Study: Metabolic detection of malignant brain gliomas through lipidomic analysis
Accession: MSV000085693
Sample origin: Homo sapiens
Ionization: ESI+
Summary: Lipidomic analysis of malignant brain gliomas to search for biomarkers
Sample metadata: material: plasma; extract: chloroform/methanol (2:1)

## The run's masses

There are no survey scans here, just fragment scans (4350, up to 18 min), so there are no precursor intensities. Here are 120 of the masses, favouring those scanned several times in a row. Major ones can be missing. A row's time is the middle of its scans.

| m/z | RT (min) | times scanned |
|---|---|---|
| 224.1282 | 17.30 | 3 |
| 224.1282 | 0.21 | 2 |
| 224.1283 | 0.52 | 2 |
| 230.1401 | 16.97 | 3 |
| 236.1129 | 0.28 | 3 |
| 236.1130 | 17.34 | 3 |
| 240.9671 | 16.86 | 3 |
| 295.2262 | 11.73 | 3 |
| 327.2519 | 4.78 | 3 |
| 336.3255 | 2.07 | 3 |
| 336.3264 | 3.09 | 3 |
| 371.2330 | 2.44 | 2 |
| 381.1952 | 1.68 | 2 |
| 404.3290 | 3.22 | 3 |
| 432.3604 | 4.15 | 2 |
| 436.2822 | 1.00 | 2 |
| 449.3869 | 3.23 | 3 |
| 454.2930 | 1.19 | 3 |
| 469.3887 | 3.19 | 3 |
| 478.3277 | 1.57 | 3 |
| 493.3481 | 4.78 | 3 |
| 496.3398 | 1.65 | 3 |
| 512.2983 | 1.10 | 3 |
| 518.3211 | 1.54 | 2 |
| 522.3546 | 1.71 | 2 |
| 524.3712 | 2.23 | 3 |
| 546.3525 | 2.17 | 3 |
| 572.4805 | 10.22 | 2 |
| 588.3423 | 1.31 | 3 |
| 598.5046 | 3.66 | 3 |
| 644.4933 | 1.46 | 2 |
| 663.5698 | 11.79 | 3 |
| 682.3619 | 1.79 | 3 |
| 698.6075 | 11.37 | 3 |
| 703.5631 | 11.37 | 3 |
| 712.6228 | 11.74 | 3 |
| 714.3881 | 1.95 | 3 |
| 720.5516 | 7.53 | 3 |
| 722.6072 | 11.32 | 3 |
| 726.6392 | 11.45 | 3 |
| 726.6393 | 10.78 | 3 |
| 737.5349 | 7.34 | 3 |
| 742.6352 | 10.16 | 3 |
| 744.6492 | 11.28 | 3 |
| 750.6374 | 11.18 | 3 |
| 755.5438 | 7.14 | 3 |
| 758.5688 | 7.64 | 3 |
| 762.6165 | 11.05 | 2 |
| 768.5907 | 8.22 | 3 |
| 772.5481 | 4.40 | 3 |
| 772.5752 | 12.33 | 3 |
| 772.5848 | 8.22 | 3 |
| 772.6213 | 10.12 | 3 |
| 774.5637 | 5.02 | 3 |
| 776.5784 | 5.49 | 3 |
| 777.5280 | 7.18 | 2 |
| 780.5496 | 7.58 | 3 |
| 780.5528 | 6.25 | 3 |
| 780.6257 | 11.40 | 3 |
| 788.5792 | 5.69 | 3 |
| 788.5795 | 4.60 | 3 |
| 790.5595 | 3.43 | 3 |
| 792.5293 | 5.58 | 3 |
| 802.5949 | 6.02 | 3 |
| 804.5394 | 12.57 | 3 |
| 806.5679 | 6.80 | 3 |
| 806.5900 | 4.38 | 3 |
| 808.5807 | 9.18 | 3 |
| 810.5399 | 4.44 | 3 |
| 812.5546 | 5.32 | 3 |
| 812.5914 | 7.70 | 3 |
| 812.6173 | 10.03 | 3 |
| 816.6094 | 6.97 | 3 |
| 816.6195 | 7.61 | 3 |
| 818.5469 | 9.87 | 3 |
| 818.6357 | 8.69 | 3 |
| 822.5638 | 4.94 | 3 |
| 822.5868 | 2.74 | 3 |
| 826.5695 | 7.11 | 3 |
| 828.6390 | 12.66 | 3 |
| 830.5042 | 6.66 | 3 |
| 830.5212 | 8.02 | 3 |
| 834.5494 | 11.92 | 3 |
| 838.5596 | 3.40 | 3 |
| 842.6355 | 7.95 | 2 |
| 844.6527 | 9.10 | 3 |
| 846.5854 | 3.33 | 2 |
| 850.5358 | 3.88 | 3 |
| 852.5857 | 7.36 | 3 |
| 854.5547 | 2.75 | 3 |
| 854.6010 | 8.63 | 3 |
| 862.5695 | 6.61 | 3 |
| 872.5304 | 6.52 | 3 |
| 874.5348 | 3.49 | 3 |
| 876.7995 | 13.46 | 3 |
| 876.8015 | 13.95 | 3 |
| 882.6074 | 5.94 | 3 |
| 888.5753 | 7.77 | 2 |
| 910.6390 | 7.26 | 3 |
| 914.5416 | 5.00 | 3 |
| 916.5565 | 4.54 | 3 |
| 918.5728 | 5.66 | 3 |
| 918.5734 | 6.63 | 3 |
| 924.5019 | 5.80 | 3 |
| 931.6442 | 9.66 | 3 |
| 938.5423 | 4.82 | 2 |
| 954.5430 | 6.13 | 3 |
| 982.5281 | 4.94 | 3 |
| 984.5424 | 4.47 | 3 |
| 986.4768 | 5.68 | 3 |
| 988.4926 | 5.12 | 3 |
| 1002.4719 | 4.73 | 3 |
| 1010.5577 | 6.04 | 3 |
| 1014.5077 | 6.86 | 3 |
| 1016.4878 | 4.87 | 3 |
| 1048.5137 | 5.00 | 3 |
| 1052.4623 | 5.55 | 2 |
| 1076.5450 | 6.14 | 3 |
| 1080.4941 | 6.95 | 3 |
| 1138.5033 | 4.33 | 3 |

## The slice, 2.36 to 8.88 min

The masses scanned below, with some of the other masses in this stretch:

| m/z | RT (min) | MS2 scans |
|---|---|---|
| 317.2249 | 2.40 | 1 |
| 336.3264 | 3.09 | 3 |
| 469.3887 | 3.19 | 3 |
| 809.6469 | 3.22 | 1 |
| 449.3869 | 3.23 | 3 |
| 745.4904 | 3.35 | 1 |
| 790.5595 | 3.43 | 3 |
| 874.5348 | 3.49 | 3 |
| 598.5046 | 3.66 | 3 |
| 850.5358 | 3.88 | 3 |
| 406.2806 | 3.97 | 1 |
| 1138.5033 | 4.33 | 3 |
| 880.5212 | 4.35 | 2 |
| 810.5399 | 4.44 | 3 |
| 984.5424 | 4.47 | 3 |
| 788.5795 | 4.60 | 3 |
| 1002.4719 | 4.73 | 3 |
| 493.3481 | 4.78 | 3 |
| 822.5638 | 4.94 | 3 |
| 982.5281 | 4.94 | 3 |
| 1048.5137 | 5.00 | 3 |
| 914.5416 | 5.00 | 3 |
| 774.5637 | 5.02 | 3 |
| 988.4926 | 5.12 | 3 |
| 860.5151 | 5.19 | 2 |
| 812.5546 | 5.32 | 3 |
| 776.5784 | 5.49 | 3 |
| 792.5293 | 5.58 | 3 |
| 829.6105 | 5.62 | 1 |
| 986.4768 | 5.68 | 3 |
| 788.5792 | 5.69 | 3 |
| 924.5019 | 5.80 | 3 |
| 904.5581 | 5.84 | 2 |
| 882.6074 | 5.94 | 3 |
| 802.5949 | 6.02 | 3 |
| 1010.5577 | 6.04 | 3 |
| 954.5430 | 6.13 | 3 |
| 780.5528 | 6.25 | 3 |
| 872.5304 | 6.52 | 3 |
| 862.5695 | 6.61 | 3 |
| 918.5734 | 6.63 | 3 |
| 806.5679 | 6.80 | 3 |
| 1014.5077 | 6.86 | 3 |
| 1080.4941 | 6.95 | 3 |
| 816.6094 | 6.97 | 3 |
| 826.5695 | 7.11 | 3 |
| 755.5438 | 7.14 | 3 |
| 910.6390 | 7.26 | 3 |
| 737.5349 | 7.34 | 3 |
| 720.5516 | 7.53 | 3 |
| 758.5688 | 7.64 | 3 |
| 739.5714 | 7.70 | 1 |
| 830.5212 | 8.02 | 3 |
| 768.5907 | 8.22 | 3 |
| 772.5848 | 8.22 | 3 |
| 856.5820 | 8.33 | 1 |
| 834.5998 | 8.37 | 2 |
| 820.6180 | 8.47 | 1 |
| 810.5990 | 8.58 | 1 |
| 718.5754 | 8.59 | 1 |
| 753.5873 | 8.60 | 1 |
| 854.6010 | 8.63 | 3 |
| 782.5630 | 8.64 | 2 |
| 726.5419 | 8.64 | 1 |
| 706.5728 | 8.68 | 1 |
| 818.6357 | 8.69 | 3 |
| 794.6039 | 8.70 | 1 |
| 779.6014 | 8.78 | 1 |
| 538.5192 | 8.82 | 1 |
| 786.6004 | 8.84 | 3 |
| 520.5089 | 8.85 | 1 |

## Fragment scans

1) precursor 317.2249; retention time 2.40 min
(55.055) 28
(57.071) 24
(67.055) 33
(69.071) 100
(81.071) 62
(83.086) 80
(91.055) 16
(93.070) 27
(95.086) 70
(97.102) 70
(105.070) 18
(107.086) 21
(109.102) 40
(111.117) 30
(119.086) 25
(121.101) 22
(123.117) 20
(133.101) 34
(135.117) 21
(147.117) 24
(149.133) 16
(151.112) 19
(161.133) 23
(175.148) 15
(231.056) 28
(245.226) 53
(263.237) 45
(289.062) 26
Formula candidates: C24H29+ 0.56. If C24H29+: fragments: 175.148 C13H19+, 161.133 C12H17+, 149.133 C11H17+, 147.117 C11H15+, 135.117 C10H15+, 133.101 C10H13+, 123.117 C9H15+, 121.101 C9H13+, 119.086 C9H11+, 111.117 C8H15+, 109.102 C8H13+, 107.086 C8H11+, 105.070 C8H9+, 97.102 C7H13+, 95.086 C7H11+, 93.070 C7H9+, 91.055 C7H7+, 83.086 C6H11+, 81.071 C6H9+, 69.071 C5H9+, 67.055 C5H7+, 57.071 C4H9+, 55.055 C4H7+. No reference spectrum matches.

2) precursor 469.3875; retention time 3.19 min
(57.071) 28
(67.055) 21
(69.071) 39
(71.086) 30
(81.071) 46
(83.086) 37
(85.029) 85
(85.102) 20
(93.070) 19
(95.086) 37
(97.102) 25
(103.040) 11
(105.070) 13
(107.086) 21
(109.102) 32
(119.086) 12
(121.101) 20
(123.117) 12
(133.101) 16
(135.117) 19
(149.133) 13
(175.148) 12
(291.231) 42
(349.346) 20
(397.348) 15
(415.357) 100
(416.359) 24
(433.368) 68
Mass differences fit 2 H2O to 433.368, 3 H2O to 415.357. Formula candidates: C28H53O5+ 0.73. Top candidate: [M+H]+ of C28H52O5. If C28H53O5+: assigned product ions: 433.368 C28H49O3+, 415.357 C28H47O2+, 397.348 C28H45O+, 349.346 C24H45O+, 175.148 C13H19+, 149.133 C11H17+, 135.117 C10H15+, 133.101 C10H13+, 123.117 C9H15+, 121.101 C9H13+, 119.086 C9H11+, 109.102 C8H13+, 107.086 C8H11+, 105.070 C8H9+, 103.040 C4H7O3+, 97.102 C7H13+, 95.086 C7H11+, 93.070 C7H9+, 85.102 C6H13+, 85.029 C4H5O2+, 83.086 C6H11+, 81.071 C6H9+, 71.086 C5H11+, 69.071 C5H9+, 67.055 C5H7+, 57.071 C4H9+. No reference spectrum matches.

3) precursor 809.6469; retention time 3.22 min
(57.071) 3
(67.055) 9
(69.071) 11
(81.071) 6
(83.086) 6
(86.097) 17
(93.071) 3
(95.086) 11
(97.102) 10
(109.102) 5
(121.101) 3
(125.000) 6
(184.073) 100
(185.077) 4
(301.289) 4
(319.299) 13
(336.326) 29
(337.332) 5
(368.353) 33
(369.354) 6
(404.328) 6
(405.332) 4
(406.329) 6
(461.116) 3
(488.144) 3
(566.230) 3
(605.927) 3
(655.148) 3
Fragments with one fitting formula: 97.102 C7H13+, 95.086 C7H11+, 86.097 C5H12N+, 83.086 C6H11+, 81.071 C6H9+, 69.071 C5H9+, 67.055 C5H7+. No formula scored well. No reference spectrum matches.

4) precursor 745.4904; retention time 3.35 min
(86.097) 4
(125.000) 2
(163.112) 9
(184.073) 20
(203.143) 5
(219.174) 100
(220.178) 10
[M+NH4]+ of C44H61N3O6; best candidate, uncertain: CC(C)(C)c1cc(Cn2c(=O)n(Cc3cc(C(C)(C)C)c(O)c(C(C)(C)C)c3)c(=O)n(Cc3cc(C(C)(C)C)c(O)c(C(C)(C)C)c3)c2=O)ccc1O. This ion alone may not settle the call. Estimated probability 0.53.
Fragment ions:
  219.174: C15H23O+
  203.143: C14H19O+
  163.112: C11H15O+

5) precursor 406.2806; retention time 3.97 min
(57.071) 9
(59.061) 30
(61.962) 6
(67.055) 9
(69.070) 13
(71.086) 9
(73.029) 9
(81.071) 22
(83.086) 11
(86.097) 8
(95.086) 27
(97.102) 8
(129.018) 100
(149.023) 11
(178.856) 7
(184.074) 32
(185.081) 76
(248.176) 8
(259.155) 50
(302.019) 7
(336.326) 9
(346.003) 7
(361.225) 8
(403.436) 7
Fragments with one fitting formula: 97.102 C7H13+, 95.086 C7H11+, 86.097 C5H12N+, 83.086 C6H11+, 81.071 C6H9+, 73.029 C3H5O2+, 71.086 C5H11+, 69.070 C5H9+, 67.055 C5H7+, 59.061 C2H7N2+, 57.071 C4H9+. No formula scored well. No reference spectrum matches.

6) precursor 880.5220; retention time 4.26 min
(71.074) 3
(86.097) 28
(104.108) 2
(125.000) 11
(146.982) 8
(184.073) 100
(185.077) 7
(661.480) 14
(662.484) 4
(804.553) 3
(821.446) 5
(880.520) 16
Ion formula probably C45H80NNaO12P+. This ion alone may not settle the call. Estimated probability 0.63.
Fragment ions:
  146.982: C2H5NaO4P+
  86.097: C5H12N+

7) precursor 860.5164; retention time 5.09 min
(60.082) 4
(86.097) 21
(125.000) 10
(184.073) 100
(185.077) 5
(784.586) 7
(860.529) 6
A weak lead: PC 38:6;O, C46H80NO9P, [M+K]+. This ion alone may not settle the call. Estimated probability 0.64.
Fragment ions:
  860.529: C46H80KNO9P+ precursor
  86.097: C5H12N+

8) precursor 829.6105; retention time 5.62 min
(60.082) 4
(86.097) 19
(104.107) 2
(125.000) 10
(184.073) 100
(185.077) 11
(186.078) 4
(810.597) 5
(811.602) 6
Ion formula probably C45H86N2O9P+. This ion alone may not settle the call. Estimated probability 0.56.
Fragment ions:
  811.602: C45H84N2O8P+
  86.097: C5H12N+

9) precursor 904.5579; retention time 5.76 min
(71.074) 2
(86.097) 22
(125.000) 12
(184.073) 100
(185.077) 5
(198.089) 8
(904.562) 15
Ion formula probably C48H84NNaO11P+. This ion alone may not settle the call. Estimated probability 0.60.
Fragment ions:
  904.562: C48H84NNaO11P+ precursor
  86.097: C5H12N+

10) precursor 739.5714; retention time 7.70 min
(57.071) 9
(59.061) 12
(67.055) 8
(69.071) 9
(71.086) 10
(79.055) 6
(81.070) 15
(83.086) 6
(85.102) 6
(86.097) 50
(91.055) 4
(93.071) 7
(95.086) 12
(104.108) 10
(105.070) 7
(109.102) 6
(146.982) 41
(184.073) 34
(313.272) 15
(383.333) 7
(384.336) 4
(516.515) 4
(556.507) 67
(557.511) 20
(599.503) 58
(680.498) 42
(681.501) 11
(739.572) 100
[M+Na]+ of SM 35:1;O2, C40H81N2O6P. Estimated probability 0.91.
Fragment ions:
  739.572: C40H81N2NaO6P+ precursor
  680.498: C37H72NNaO6P+
  313.272: C19H37O3+
  109.102: C8H13+
  105.070: C8H9+
  104.108: C5H14NO+
  95.086: C7H11+
  93.071: C7H9+
  91.055: C7H7+
  86.097: C5H12N+
  85.102: C6H13+
  83.086: C6H11+
  81.070: C6H9+
  79.055: C6H7+
  71.086: C5H11+
  69.071: C5H9+
  67.055: C5H7+
  59.061: C2H7N2+
  57.071: C4H9+

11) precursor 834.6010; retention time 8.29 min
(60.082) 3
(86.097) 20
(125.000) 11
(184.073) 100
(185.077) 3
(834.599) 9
Lipid: PC 40:6 (C48H84NO8P, [M+H]+).
Fragment ions:
  834.599: C48H85NO8P+ precursor
  125.000: C2H6O4P+
  86.097: C5H12N+

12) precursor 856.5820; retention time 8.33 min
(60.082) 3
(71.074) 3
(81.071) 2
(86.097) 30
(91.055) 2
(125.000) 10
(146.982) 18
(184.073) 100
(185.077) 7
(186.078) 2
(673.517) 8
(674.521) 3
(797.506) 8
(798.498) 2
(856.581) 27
Elutes with scan 11, and the two masses fit one molecule, C48H84NO8P, as [M+H]+ there and [M+Na]+ here. Going by this scan only: [M+H]+ of PC 42:9, C50H82NO8P. Estimated probability 0.95.
Fragment ions:
  856.581: C50H83NO8P+ precursor
  125.000: C2H6O4P+
  86.097: C5H12N+

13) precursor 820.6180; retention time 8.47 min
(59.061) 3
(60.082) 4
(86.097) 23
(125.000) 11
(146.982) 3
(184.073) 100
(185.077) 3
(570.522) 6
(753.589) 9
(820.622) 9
Ion C48H87NO7P+, likely [M+H]+ of C48H86NO7P; structure open. Estimated probability 0.92. Likely class: Glycerophospholipids.
Fragment ions:
  820.622: C48H87NO7P+ precursor
  125.000: C2H6O4P+
  86.097: C5H12N+

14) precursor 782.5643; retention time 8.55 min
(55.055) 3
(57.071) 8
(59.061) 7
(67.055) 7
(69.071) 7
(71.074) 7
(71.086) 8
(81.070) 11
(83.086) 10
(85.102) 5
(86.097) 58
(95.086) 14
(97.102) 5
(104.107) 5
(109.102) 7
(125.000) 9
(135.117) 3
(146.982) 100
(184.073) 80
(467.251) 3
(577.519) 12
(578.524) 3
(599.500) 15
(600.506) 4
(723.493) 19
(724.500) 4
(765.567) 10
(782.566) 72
The ion is C42H82NNaO8P+. Estimated probability 0.95. Likely class: Glycerophospholipids.
Fragment ions:
  782.566: C42H82NNaO8P+ precursor
  723.493: C39H73NaO8P+
  146.982: C2H5NaO4P+
  109.102: C8H13+
  104.107: C5H14NO+
  97.102: C7H13+
  95.086: C7H11+
  86.097: C5H12N+
  85.102: C6H13+
  83.086: C6H11+
  81.070: C6H9+
  71.086: C5H11+
  69.071: C5H9+
  67.055: C5H7+
  57.071: C4H9+

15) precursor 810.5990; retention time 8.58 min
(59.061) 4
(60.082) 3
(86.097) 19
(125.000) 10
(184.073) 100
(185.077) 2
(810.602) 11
PC 38:4, C46H84NO8P, [M+H]+; phosphatidylcholine by its class-specific fragments.
Fragment ions:
  810.602: C46H85NO8P+ precursor
  125.000: C2H6O4P+
  86.097: C5H12N+

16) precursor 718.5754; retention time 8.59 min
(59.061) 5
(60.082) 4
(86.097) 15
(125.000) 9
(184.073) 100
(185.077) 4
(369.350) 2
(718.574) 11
Lipid: PC O-32:1 (C40H80NO7P, [M+H]+).
Fragment ions:
  718.574: C40H81NO7P+ precursor
  125.000: C2H6O4P+
  86.097: C5H12N+

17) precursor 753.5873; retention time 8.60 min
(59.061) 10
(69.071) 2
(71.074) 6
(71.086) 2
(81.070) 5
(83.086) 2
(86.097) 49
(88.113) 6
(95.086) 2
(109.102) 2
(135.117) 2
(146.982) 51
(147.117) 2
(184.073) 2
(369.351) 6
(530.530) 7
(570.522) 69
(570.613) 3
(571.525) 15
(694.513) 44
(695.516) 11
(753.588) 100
[M+Na]+ of SM 36:1;O2, C41H83N2O6P. Estimated probability 0.93.
Fragment ions:
  753.588: C41H83N2NaO6P+ precursor
  694.513: C38H74NNaO6P+
  88.113: C5H14N+
  86.097: C5H12N+
  81.070: C6H9+
  59.061: C2H7N2+

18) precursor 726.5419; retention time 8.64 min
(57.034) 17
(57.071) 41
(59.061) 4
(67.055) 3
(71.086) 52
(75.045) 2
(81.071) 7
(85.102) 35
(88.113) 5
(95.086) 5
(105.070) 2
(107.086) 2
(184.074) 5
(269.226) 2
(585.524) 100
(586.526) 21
The ion is C41H77NO7P+. Estimated probability 0.98. Likely class: Glycerophospholipids.
Fragment ions:
  585.524: C39H69O3+
  95.086: C7H11+
  88.113: C5H14N+
  85.102: C6H13+
  81.071: C6H9+
  71.086: C5H11+
  57.071: C4H9+
  57.034: C3H5O+

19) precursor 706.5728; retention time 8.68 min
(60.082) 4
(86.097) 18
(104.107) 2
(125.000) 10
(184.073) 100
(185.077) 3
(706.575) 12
Lipid: PC O-31:0 (C39H80NO7P, [M+H]+).
Fragment ions:
  706.575: C39H81NO7P+ precursor
  125.000: C2H6O4P+
  86.097: C5H12N+

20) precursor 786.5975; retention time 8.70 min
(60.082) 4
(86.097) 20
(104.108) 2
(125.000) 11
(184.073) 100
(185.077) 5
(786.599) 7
[M+H]+ of PC 36:2, C44H84NO8P (rule-based lipid annotation).
Fragment ions:
  786.599: C44H85NO8P+ precursor
  125.000: C2H6O4P+
  86.097: C5H12N+

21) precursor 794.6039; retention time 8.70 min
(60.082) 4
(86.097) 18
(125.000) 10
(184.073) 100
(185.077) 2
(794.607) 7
ether phosphatidylcholine; PC O-38:5; C46H84NO7P; [M+H]+.
Fragment ions:
  794.607: C46H85NO7P+ precursor
  125.000: C2H6O4P+
  86.097: C5H12N+
  60.082: C3H10N+

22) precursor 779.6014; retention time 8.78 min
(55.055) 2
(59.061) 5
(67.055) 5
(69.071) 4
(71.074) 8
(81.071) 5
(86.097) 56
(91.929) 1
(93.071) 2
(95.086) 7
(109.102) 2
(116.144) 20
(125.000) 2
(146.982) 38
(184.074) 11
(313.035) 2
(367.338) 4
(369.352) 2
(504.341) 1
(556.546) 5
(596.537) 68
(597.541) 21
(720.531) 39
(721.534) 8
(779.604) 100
Ion C43H85N2NaO6P+, likely [M+Na]+ of C43H85N2O6P; structure open. Estimated probability 0.91. Likely class: Sphingolipids.
Fragment ions:
  779.604: C43H85N2NaO6P+ precursor
  720.531: C40H76NNaO6P+
  116.144: C7H18N+
  95.086: C7H11+
  86.097: C5H12N+
  81.071: C6H9+
  69.071: C5H9+
  67.055: C5H7+
  59.061: C2H7N2+

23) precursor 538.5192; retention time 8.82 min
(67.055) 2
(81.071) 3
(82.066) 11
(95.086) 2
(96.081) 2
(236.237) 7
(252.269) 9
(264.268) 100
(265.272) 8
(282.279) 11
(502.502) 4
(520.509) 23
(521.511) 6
The fragments point to ceramide: Cer 18:1;O2/16:0, C34H67NO3, [M+H]+.
Fragment ions:
  520.509: C34H66NO2+
  282.279: C18H36NO+
  264.268: C18H34N+
  252.269: C17H34N+
  236.237: C16H30N+
  82.066: C5H8N+

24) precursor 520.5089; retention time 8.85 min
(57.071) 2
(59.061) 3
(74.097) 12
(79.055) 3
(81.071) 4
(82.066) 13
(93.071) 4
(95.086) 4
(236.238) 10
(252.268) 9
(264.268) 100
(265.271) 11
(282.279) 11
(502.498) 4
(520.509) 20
Elutes with scan 23, and together they fit one molecule, C34H67NO3, as [M+H]+ there and [M+H-H2O]+ here. So this ion is probably C34H66NO2+.
Fragment ions:
  520.509: C34H66NO2+ precursor
  282.279: C18H36NO+
  264.268: C18H34N+
  252.268: C17H34N+
  236.238: C16H30N+
  82.066: C5H8N+
  81.071: C6H9+
  74.097: C4H12N+

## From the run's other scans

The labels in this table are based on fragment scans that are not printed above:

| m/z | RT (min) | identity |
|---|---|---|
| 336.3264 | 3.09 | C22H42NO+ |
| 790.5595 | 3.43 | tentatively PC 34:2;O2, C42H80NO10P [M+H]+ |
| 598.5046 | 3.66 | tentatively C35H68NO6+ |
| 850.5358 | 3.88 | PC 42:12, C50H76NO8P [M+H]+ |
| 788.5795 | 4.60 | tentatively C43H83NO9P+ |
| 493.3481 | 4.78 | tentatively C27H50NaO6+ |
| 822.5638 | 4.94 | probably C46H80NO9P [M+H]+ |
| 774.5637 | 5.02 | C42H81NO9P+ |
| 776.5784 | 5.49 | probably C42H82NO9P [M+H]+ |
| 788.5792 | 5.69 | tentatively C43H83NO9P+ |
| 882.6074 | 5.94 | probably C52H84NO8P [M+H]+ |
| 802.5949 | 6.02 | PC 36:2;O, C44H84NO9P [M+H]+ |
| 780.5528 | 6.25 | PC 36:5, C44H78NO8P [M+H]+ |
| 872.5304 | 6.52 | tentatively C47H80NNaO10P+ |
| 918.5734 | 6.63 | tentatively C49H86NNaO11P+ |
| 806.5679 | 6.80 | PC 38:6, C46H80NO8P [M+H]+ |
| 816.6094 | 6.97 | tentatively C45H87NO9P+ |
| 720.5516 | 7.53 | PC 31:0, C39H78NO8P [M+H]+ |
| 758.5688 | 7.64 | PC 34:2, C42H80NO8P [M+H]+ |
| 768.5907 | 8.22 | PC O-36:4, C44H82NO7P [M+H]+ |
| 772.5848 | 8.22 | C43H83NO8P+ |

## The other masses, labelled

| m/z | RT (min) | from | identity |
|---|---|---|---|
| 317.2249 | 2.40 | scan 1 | unknown |
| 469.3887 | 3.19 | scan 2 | unknown |
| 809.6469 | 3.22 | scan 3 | unknown |
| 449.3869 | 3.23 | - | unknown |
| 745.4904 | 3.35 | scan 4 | tentatively CC(C)(C)c1cc(Cn2c(=O)n(Cc3cc(C(C)(C)C)c(O)c(C(C)(C)C)c3)c(=O)n(Cc3cc(C(C)(C)C)c(O)c(C(C)(C)C)c3)c2=O)ccc1O, C44H61N3O6 [M+NH4]+, usually a lab contaminant |
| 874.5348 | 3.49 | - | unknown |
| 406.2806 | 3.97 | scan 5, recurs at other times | unknown (perhaps background, or a peak's tail) |
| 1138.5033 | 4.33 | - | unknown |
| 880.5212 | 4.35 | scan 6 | tentatively C45H80NNaO12P+ |
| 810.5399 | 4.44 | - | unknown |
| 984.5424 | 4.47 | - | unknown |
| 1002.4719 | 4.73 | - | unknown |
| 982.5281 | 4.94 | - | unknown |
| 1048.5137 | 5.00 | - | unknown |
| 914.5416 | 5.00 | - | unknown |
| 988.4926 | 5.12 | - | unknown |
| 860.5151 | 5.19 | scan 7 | tentatively PC 38:6;O, C46H80NO9P [M+K]+ |
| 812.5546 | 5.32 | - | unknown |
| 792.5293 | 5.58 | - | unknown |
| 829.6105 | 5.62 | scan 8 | tentatively C45H86N2O9P+ |
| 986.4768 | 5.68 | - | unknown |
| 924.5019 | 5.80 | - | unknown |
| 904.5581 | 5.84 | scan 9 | tentatively C48H84NNaO11P+ |
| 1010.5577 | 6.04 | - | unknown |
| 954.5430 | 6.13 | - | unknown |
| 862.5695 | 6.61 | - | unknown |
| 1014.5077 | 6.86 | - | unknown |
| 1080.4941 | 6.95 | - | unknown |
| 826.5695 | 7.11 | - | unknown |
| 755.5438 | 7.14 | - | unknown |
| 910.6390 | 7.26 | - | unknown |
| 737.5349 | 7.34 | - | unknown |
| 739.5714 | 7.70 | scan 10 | SM 35:1;O2, C40H81N2O6P [M+Na]+ |
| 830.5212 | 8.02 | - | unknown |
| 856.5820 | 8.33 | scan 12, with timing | PC 42:9, C50H82NO8P [M+H]+, though it may just be [M+Na]+ of the molecule that gives 834.5998 (PC 40:6) |
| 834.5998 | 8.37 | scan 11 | PC 40:6, C48H84NO8P [M+H]+ |
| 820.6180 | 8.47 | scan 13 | probably C48H86NO7P [M+H]+ |
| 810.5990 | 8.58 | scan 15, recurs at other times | PC 38:4, C46H84NO8P [M+H]+ (perhaps background, or a peak's tail) |
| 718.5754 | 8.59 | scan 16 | PC O-32:1, C40H80NO7P [M+H]+ |
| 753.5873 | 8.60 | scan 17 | SM 36:1;O2, C41H83N2O6P [M+Na]+ |
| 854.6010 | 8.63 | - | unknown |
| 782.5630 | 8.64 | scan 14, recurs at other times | C42H82NNaO8P+ (perhaps background, or a peak's tail) |
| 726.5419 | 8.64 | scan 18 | C41H77NO7P+ |
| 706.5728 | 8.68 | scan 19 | PC O-31:0, C39H80NO7P [M+H]+ |
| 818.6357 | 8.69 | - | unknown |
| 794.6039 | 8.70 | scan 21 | PC O-38:5, C46H84NO7P [M+H]+ |
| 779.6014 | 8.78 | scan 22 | probably C43H85N2O6P [M+Na]+ |
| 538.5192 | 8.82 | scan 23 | Cer 18:1;O2/16:0, C34H67NO3 [M+H]+ |
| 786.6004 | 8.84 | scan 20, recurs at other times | PC 36:2, C44H84NO8P [M+H]+ (perhaps background, or a peak's tail) |
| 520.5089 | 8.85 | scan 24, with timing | probably [M+H-H2O]+ of the molecule that gives 538.5192 (Cer 18:1;O2/16:0) |

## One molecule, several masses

- At 8.82 min, 2 masses probably come from one molecule, Cer 18:1;O2/16:0 (C34H67NO3): 538.5192 [M+H]+ and 520.5089 [M+H-H2O]+.